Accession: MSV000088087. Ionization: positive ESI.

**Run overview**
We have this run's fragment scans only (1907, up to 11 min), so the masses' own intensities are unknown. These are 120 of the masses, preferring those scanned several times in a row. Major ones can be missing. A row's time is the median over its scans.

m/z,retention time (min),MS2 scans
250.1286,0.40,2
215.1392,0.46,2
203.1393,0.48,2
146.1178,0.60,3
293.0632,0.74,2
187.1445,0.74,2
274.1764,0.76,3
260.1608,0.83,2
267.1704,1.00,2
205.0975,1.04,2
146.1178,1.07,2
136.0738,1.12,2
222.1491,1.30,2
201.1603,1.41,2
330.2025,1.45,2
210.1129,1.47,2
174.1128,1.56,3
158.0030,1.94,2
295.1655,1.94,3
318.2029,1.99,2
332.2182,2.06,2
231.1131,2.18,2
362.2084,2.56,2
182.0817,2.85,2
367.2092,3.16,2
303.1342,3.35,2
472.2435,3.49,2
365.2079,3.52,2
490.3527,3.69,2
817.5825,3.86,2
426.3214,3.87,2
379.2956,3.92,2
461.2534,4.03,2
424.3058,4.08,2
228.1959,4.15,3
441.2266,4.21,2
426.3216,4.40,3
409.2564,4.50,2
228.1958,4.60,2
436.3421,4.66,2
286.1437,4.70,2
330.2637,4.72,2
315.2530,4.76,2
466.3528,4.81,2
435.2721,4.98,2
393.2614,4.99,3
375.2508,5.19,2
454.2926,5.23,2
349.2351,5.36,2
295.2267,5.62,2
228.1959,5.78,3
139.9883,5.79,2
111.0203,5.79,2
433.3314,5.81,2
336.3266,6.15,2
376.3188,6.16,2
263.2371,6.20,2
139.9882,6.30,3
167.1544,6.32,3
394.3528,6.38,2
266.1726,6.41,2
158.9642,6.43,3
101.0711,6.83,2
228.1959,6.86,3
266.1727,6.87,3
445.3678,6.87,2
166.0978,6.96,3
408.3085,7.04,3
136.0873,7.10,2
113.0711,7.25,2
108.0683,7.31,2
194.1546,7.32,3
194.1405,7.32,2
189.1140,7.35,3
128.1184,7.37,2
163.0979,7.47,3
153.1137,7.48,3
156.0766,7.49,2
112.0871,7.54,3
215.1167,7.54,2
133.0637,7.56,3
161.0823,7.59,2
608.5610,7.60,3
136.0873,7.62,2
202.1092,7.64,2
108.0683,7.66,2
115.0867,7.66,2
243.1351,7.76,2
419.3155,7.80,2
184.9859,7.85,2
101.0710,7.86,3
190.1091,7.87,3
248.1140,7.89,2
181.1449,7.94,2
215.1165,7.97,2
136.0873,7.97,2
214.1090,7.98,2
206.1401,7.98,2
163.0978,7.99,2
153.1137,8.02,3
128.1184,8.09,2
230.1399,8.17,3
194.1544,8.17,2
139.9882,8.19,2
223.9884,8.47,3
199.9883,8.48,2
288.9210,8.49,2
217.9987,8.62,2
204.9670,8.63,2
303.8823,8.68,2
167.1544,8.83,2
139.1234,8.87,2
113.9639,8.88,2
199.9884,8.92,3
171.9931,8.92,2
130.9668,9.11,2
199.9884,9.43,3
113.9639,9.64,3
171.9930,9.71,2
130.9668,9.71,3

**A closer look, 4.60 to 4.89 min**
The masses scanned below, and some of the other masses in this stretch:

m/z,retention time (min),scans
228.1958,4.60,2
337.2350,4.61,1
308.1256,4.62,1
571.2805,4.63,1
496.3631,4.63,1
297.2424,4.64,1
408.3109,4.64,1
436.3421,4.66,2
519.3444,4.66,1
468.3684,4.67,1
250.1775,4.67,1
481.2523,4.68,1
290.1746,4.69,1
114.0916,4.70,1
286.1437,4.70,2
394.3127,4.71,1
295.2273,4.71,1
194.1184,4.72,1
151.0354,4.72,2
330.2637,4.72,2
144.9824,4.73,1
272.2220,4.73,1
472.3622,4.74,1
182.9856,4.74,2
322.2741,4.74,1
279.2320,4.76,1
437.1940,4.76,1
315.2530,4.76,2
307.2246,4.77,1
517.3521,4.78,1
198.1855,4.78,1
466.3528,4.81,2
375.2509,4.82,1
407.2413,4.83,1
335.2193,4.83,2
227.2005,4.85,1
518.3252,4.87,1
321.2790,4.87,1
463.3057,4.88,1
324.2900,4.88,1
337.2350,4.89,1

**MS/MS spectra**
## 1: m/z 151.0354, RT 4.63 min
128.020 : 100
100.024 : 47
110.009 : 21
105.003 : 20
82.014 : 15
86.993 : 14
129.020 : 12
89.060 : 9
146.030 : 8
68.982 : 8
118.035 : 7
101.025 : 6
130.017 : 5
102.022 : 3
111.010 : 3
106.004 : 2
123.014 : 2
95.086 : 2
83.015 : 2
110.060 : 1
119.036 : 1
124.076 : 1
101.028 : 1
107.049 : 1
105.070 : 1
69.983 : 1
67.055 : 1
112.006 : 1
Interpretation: Likely magnesium adduct ion: MgC5H7N2O2+. Confidence 0.79.

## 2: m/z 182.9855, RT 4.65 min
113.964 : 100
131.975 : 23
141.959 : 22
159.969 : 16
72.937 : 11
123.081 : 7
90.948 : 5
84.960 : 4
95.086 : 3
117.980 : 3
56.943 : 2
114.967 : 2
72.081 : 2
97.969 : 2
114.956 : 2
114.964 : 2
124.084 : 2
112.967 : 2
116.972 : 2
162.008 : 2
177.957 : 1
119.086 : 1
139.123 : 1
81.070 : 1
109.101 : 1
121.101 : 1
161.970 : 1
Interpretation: Reads as inorganic or metal-containing ion. Confidence 0.80.

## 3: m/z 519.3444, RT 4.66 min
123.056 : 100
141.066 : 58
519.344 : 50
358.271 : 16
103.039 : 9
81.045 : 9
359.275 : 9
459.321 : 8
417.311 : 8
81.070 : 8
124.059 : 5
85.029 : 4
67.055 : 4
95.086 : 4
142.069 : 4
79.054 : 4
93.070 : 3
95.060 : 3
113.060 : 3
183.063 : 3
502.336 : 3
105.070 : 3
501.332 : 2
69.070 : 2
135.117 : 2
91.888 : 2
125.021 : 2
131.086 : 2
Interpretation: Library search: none. Candidate ion formulas, none certain: C29H47N2O6+ 0.30. Small ions: 141.066 C6H9N2O2+, 123.056 C6H7N2O+, 103.039 C4H7O3+, 81.070 C6H9+, 81.045 C4H5N2+.

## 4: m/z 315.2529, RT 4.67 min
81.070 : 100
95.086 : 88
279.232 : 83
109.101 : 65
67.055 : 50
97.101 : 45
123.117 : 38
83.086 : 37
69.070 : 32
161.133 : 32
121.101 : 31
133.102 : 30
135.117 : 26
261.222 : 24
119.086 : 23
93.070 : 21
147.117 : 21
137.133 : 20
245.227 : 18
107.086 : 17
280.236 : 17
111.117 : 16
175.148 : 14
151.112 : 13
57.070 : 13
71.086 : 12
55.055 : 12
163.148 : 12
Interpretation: A weak lead: FA 18:1;O2, C18H34O4, [M+H]+. Confidence 0.53.
Peak assignments:
  279.232 = C18H31O2+ loss of 2 H2O
  261.222 = C18H29O+ loss of 3 H2O
  163.148 = C12H19+
  161.133 = C12H17+
  151.112 = C10H15O+
  147.117 = C11H15+
  137.133 = C10H17+
  135.117 = C10H15+
  133.102 = C10H13+
  123.117 = C9H15+
  121.101 = C9H13+
  119.086 = C9H11+
  111.117 = C8H15+
  109.101 = C8H13+
  107.086 = C8H11+
  97.101 = C7H13+
  95.086 = C7H11+
  93.070 = C7H9+
  83.086 = C6H11+
  81.070 = C6H9+
  71.086 = C5H11+
  69.070 = C5H9+
  67.055 = C5H7+
  57.070 = C4H9+
  55.055 = C4H7+

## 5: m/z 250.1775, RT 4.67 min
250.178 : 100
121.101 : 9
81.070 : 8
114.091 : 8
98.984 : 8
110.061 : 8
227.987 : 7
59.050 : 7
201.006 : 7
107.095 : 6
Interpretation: [M+Na]+ of C13H25NO2; a weak lead is 13-aminotridec-8-enoic acid, NCCCCC=CCCCCCCC(=O)O or something close to it. Confidence 0.62. Likely class: Fatty Acyls. This ion alone may not settle the call.
Peak assignments:
  250.178 = precursor
  121.101 = C9H13+
  114.091 = C6H12NO+
  110.061 = C6H8NO+
  81.070 = C6H9+
  59.050 = C3H7O+

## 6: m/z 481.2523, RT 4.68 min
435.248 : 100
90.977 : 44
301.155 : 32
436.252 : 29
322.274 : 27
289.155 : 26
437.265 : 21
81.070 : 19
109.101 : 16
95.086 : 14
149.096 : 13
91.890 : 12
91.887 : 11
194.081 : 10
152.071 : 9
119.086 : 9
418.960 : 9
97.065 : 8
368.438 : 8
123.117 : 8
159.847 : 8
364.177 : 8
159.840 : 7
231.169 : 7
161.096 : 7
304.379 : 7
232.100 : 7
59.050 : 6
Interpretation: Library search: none. Formula: undetermined. Precursor loses CH2O2 to 435.248. Small ions: 152.071 C8H10NO2+, 149.096 C10H13O+, 123.117 C9H15+, 119.086 C9H11+, 109.101 C8H13+, 97.065 C6H9O+, 95.086 C7H11+, 81.070 C6H9+, 59.050 C3H7O+.

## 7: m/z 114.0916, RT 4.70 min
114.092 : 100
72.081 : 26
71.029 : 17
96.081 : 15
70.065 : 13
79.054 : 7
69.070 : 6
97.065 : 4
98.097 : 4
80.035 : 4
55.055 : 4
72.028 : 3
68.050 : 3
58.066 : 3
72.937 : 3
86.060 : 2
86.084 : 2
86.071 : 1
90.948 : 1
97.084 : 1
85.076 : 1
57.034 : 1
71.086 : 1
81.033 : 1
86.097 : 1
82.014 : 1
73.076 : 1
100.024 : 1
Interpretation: Ion C6H12NO+, likely [M+H]+ of C6H11NO; structure open. Confidence 0.73.
Peak assignments:
  114.092 = precursor
  97.065 = C6H9O+ loss of NH3
  96.081 = C6H10N+ loss of H2O
  86.060 = C4H8NO+ loss of C2H4
  79.054 = C6H7+ loss of H2O + NH3
  72.081 = C4H10N+ loss of C2H2O
  70.065 = C4H8N+ loss of C2H4O
  69.070 = C5H9+ loss of CH3NO
  68.050 = C4H6N+ loss of C2H6O
  58.066 = C3H8N+ loss of C3H4O
  55.055 = C4H7+ loss of C2H5NO

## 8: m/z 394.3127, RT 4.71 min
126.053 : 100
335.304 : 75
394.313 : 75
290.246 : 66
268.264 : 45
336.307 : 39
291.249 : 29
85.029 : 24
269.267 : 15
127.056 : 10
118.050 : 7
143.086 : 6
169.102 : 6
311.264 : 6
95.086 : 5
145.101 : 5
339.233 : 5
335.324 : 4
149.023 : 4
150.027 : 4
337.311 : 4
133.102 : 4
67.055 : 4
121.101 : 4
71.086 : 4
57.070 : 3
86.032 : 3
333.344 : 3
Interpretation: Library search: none. Formula: undetermined. Small ions: 169.102 C13H13+, 143.086 C11H11+, 118.050 C4H8NO3+, 95.086 C7H11+, 85.029 C4H5O2+.

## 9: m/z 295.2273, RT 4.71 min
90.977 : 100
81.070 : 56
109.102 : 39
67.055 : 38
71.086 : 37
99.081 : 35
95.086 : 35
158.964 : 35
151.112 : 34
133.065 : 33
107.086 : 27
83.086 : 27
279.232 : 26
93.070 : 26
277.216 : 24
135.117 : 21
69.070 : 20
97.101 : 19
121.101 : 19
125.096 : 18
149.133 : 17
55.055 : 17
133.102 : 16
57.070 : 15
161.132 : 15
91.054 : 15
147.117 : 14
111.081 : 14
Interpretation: Ion C18H31O3+, likely [M+H]+ of C18H30O3; structure open. Confidence 0.83.
Peak assignments:
  277.216 = C18H29O2+ loss of H2O
  161.132 = C12H17+
  151.112 = C10H15O+
  149.133 = C11H17+
  147.117 = C11H15+
  135.117 = C10H15+
  133.102 = C10H13+
  133.065 = C9H9O+
  125.096 = C8H13O+
  121.101 = C9H13+
  111.081 = C7H11O+
  109.102 = C8H13+
  107.086 = C8H11+
  99.081 = C6H11O+
  97.101 = C7H13+
  95.086 = C7H11+
  93.070 = C7H9+
  91.054 = C7H7+
  83.086 = C6H11+
  81.070 = C6H9+
  71.086 = C5H11+
  69.070 = C5H9+
  67.055 = C5H7+
  57.070 = C4H9+
  55.055 = C4H7+

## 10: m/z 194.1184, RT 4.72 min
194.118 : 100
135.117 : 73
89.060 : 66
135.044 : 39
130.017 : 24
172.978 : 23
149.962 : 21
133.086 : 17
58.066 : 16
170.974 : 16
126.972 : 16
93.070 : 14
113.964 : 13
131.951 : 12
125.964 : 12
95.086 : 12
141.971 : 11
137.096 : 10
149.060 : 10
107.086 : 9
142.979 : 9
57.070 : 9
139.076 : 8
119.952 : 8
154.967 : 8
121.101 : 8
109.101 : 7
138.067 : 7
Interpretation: Tentative composition C11H16NO2+. This spectrum alone may not be enough to confirm it. Confidence 0.61.
Peak assignments:
  194.118 = precursor
  149.060 = C9H9O2+ loss of C2H7N
  139.076 = C8H11O2+ loss of C3H5N
  137.096 = C9H13O+ loss of C2H3NO
  135.117 = C10H15+ loss of CHNO2
  135.044 = C8H7O2+ loss of C3H9N
  121.101 = C9H13+ loss of C2H3NO2
  109.101 = C8H13+ loss of C3H3NO2
  107.086 = C8H11+ loss of C3H5NO2
  95.086 = C7H11+ loss of C4H5NO2
  93.070 = C7H9+
  58.066 = C3H8N+
  57.070 = C4H9+
Structure candidates, most likely first:
  (3-carboxyphenyl)methyl-trimethylazanium, C[N+](C)(C)Cc1cccc(C(=O)O)c1 as [M]+: 0.18
  (4-carboxyphenyl)methyl-trimethylazanium, C[N+](C)(C)Cc1ccc(C(=O)O)cc1 as [M]+: 0.09
  1,3-Benzodioxolylbutanamine, CCC(N)Cc1ccc2c(c1)OCO2 as [M+H]+: 0.04
  something else: 0.69

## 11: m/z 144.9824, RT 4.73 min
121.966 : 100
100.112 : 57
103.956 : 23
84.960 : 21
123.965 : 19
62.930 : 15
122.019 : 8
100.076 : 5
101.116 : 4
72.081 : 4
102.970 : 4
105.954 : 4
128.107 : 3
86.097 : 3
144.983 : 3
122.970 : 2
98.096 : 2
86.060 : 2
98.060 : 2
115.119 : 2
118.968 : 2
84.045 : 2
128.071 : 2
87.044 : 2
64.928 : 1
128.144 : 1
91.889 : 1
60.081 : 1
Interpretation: Reads as inorganic or metal-containing ion. This scan alone may not settle the call. Confidence 0.78.

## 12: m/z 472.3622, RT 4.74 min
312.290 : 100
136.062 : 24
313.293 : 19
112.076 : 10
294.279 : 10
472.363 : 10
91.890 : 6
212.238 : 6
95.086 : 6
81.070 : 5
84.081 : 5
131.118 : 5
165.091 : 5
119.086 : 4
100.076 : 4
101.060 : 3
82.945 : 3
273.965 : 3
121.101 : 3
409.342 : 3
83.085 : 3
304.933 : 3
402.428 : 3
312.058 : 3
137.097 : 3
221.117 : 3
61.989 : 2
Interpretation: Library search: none. Formula: undetermined. Small ions: 136.062 C5H6N5+, 112.076 C6H10NO+, 95.086 C7H11+, 81.070 C6H9+. Possible markers: 136.062 (protonated adenine).

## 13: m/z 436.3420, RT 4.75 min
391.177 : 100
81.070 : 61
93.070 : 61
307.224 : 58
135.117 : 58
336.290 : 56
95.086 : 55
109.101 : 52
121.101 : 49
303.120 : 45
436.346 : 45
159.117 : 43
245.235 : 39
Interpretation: Ion C26H46NO4+, likely [M+H]+ of C26H45NO4; structure open. Confidence 0.70.
Peak assignments:
  436.346 = precursor
  336.290 = C21H38NO2+
  159.117 = C12H15+
  135.117 = C10H15+
  121.101 = C9H13+
  109.101 = C8H13+
  95.086 = C7H11+
  93.070 = C7H9+
  81.070 = C6H9+
Structure candidates, most likely first:
  CCCCCCCCCCCCCC#CC(=O)C1COC(C)(C)N1C(=O)OC(C)(C)C as [M+H]+: 0.25
  Maxacalcitol, C=C1C(=CC=C2CCCC3(C)C2CCC3C(C)OCCC(C)(C)O)CC(O)CC1O as [M+NH4]+: 0.04
  something else: 0.71

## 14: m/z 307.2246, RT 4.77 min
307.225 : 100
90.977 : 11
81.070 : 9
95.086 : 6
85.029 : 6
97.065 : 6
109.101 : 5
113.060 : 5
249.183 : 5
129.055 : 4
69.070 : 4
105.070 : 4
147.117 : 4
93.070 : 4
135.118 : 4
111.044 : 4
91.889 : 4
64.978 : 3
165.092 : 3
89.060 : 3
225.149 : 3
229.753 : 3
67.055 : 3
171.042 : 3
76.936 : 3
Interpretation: Tentative composition C17H32NaO3+. May be an in-source fragment. Confidence 0.63.
Peak assignments:
  307.225 = precursor
  249.183 = C14H26NaO2+ loss of C3H6O
  147.117 = C11H15+
  135.118 = C10H15+
  129.055 = C6H9O3+
  113.060 = C6H9O2+
  111.044 = C6H7O2+
  109.101 = C8H13+
  105.070 = C8H9+
  97.065 = C6H9O+
  95.086 = C7H11+
  93.070 = C7H9+
  85.029 = C4H5O2+
  81.070 = C6H9+
  69.070 = C5H9+
  67.055 = C5H7+

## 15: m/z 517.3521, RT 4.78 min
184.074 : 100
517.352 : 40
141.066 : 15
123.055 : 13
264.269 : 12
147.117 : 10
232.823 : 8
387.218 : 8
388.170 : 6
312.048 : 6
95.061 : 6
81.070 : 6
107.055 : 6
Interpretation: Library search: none. Formula: undetermined. Small ions: 147.117 C11H15+, 141.066 C6H9N2O2+, 123.055 C6H7N2O+, 81.070 C6H9+.

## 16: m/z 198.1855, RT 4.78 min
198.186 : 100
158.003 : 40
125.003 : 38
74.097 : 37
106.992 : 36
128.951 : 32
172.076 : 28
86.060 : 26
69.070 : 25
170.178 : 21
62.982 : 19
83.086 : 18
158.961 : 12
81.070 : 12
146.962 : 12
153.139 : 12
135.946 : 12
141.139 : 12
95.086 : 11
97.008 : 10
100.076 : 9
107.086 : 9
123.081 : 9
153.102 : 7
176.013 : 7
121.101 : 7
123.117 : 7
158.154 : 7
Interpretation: Tentative composition C12H24NO+. This scan alone may not settle the call. Some main peaks are unassigned, so the spectrum may be mixed.

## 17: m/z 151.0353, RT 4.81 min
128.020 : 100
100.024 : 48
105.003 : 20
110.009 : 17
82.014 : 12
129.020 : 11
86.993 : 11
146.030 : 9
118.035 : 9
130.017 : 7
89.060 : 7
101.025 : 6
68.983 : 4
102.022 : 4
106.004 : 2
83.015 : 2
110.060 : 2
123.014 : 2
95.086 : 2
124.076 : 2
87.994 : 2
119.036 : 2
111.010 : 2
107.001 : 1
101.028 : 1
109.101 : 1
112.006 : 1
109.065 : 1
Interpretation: Likely magnesium adduct ion: MgC5H7N2O2+. Confidence 0.79.

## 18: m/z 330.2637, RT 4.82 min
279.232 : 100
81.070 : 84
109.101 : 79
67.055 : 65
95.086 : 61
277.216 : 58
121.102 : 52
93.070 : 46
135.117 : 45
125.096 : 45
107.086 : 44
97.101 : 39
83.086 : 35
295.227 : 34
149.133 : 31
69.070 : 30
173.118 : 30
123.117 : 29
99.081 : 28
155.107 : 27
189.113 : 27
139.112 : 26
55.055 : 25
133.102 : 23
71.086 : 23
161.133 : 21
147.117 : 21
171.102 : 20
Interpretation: Ion C18H36NO4+, likely [M+NH4]+ of C18H32O4; structure open. Confidence 0.96.
Peak assignments:
  295.227 = C18H31O3+ loss of H2O + NH3
  277.216 = C18H29O2+ loss of 2 H2O + NH3
  189.113 = C9H17O4+
  173.118 = C9H17O3+
  171.102 = C9H15O3+
  161.133 = C12H17+
  155.107 = C9H15O2+
  149.133 = C11H17+
  147.117 = C11H15+
  139.112 = C9H15O+
  135.117 = C10H15+
  133.102 = C10H13+
  125.096 = C8H13O+
  123.117 = C9H15+
  121.102 = C9H13+
  109.101 = C8H13+
  107.086 = C8H11+
  99.081 = C6H11O+
  97.101 = C7H13+
  95.086 = C7H11+
  93.070 = C7H9+
  83.086 = C6H11+
  81.070 = C6H9+
  71.086 = C5H11+
  69.070 = C5H9+
  67.055 = C5H7+
  55.055 = C4H7+

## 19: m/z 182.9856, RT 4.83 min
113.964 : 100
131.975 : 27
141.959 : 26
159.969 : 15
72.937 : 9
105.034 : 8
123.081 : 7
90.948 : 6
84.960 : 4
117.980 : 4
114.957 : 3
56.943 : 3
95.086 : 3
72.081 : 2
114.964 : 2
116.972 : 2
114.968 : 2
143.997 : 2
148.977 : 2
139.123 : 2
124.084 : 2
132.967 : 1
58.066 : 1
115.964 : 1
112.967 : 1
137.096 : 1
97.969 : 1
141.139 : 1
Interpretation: Reads as inorganic or metal-containing ion. Confidence 0.80.

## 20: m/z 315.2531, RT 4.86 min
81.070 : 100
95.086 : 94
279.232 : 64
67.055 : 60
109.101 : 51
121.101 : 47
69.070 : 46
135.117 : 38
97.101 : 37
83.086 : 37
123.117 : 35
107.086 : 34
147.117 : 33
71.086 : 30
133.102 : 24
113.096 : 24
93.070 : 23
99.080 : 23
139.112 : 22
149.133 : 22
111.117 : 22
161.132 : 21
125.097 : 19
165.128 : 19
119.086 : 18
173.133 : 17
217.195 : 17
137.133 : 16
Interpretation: Ion C18H35O4+, likely [M+H]+ of C18H34O4; structure open. Confidence 0.91. Likely class: Fatty Acyls.
Peak assignments:
  279.232 = C18H31O2+ loss of 2 H2O
  217.195 = C16H25+
  173.133 = C13H17+
  165.128 = C11H17O+
  161.132 = C12H17+
  149.133 = C11H17+
  147.117 = C11H15+
  139.112 = C9H15O+
  137.133 = C10H17+
  135.117 = C10H15+
  133.102 = C10H13+
  125.097 = C8H13O+
  123.117 = C9H15+
  121.101 = C9H13+
  119.086 = C9H11+
  113.096 = C7H13O+
  111.117 = C8H15+
  109.101 = C8H13+
  107.086 = C8H11+
  99.080 = C6H11O+
  97.101 = C7H13+
  95.086 = C7H11+
  93.070 = C7H9+
  83.086 = C6H11+
  81.070 = C6H9+
  71.086 = C5H11+
  69.070 = C5H9+
  67.055 = C5H7+

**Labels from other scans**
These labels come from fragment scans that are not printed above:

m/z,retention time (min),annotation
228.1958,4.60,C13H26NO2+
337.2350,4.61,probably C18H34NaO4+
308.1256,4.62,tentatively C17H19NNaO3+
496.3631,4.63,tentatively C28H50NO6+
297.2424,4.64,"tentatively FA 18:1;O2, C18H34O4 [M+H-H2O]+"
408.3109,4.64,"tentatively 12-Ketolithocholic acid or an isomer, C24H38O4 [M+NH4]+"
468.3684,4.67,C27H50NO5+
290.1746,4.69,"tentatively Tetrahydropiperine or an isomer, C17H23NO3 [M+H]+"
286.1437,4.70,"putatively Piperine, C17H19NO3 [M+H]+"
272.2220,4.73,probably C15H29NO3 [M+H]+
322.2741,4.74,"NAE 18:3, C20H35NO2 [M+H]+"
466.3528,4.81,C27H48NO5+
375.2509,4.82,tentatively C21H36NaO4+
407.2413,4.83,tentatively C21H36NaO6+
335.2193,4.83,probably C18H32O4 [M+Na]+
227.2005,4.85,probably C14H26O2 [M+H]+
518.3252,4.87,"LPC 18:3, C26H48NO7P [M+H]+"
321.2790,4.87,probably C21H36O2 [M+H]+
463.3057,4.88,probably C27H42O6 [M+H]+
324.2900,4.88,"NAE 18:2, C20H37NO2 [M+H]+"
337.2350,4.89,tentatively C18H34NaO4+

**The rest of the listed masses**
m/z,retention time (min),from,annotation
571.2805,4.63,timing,probably [2M+H]+ of the molecule that gives 286.1437 (putatively Piperine)
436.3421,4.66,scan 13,probably C26H45NO4 [M+H]+
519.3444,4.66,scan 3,unassigned
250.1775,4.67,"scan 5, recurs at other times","tentatively 13-aminotridec-8-enoic acid or an isomer, C13H25NO2 [M+Na]+ (perhaps background, or a peak's tail)"
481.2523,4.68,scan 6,unassigned
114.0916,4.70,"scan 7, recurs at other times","probably C6H11NO [M+H]+ (perhaps background, or a peak's tail)"
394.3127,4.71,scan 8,unassigned
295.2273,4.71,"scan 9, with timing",probably [M+H-H2O]+ of the molecule that gives 330.2637 (C18H32O4)
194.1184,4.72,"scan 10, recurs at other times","tentatively C11H16NO2+ (perhaps background, or a peak's tail)"
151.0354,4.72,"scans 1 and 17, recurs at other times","probably a magnesium adduct ion (perhaps background, or a peak's tail)"
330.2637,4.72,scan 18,probably C18H32O4 [M+NH4]+
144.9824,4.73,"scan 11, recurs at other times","probably an inorganic or metal-containing ion (perhaps background, or a peak's tail)"
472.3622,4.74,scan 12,unassigned
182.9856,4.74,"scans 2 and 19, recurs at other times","probably an inorganic or metal-containing ion (perhaps background, or a peak's tail)"
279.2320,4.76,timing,probably [M+H-2H2O]+ of the molecule that gives 315.2530 (tentatively FA 18:1;O2)
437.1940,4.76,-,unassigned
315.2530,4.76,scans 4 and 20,"tentatively FA 18:1;O2, C18H34O4 [M+H]+"
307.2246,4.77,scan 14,tentatively C17H32NaO3+
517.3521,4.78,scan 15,unassigned
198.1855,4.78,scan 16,tentatively C12H24NO+ (the spectrum may be mixed)

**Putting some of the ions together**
- At 4.70 min, 2 masses probably come from one molecule, putatively Piperine (C17H19NO3): 286.1437 [M+H]+ and 571.2805 [2M+H]+.
- At 4.72 min, 2 masses probably come from one molecule, C18H32O4: 330.2637 [M+NH4]+ and 295.2273 [M+H-H2O]+.
- At 4.76 min, 2 masses probably come from one molecule, tentatively FA 18:1;O2 (C18H34O4): 315.2530 [M+H]+ and 279.2320 [M+H-2H2O]+.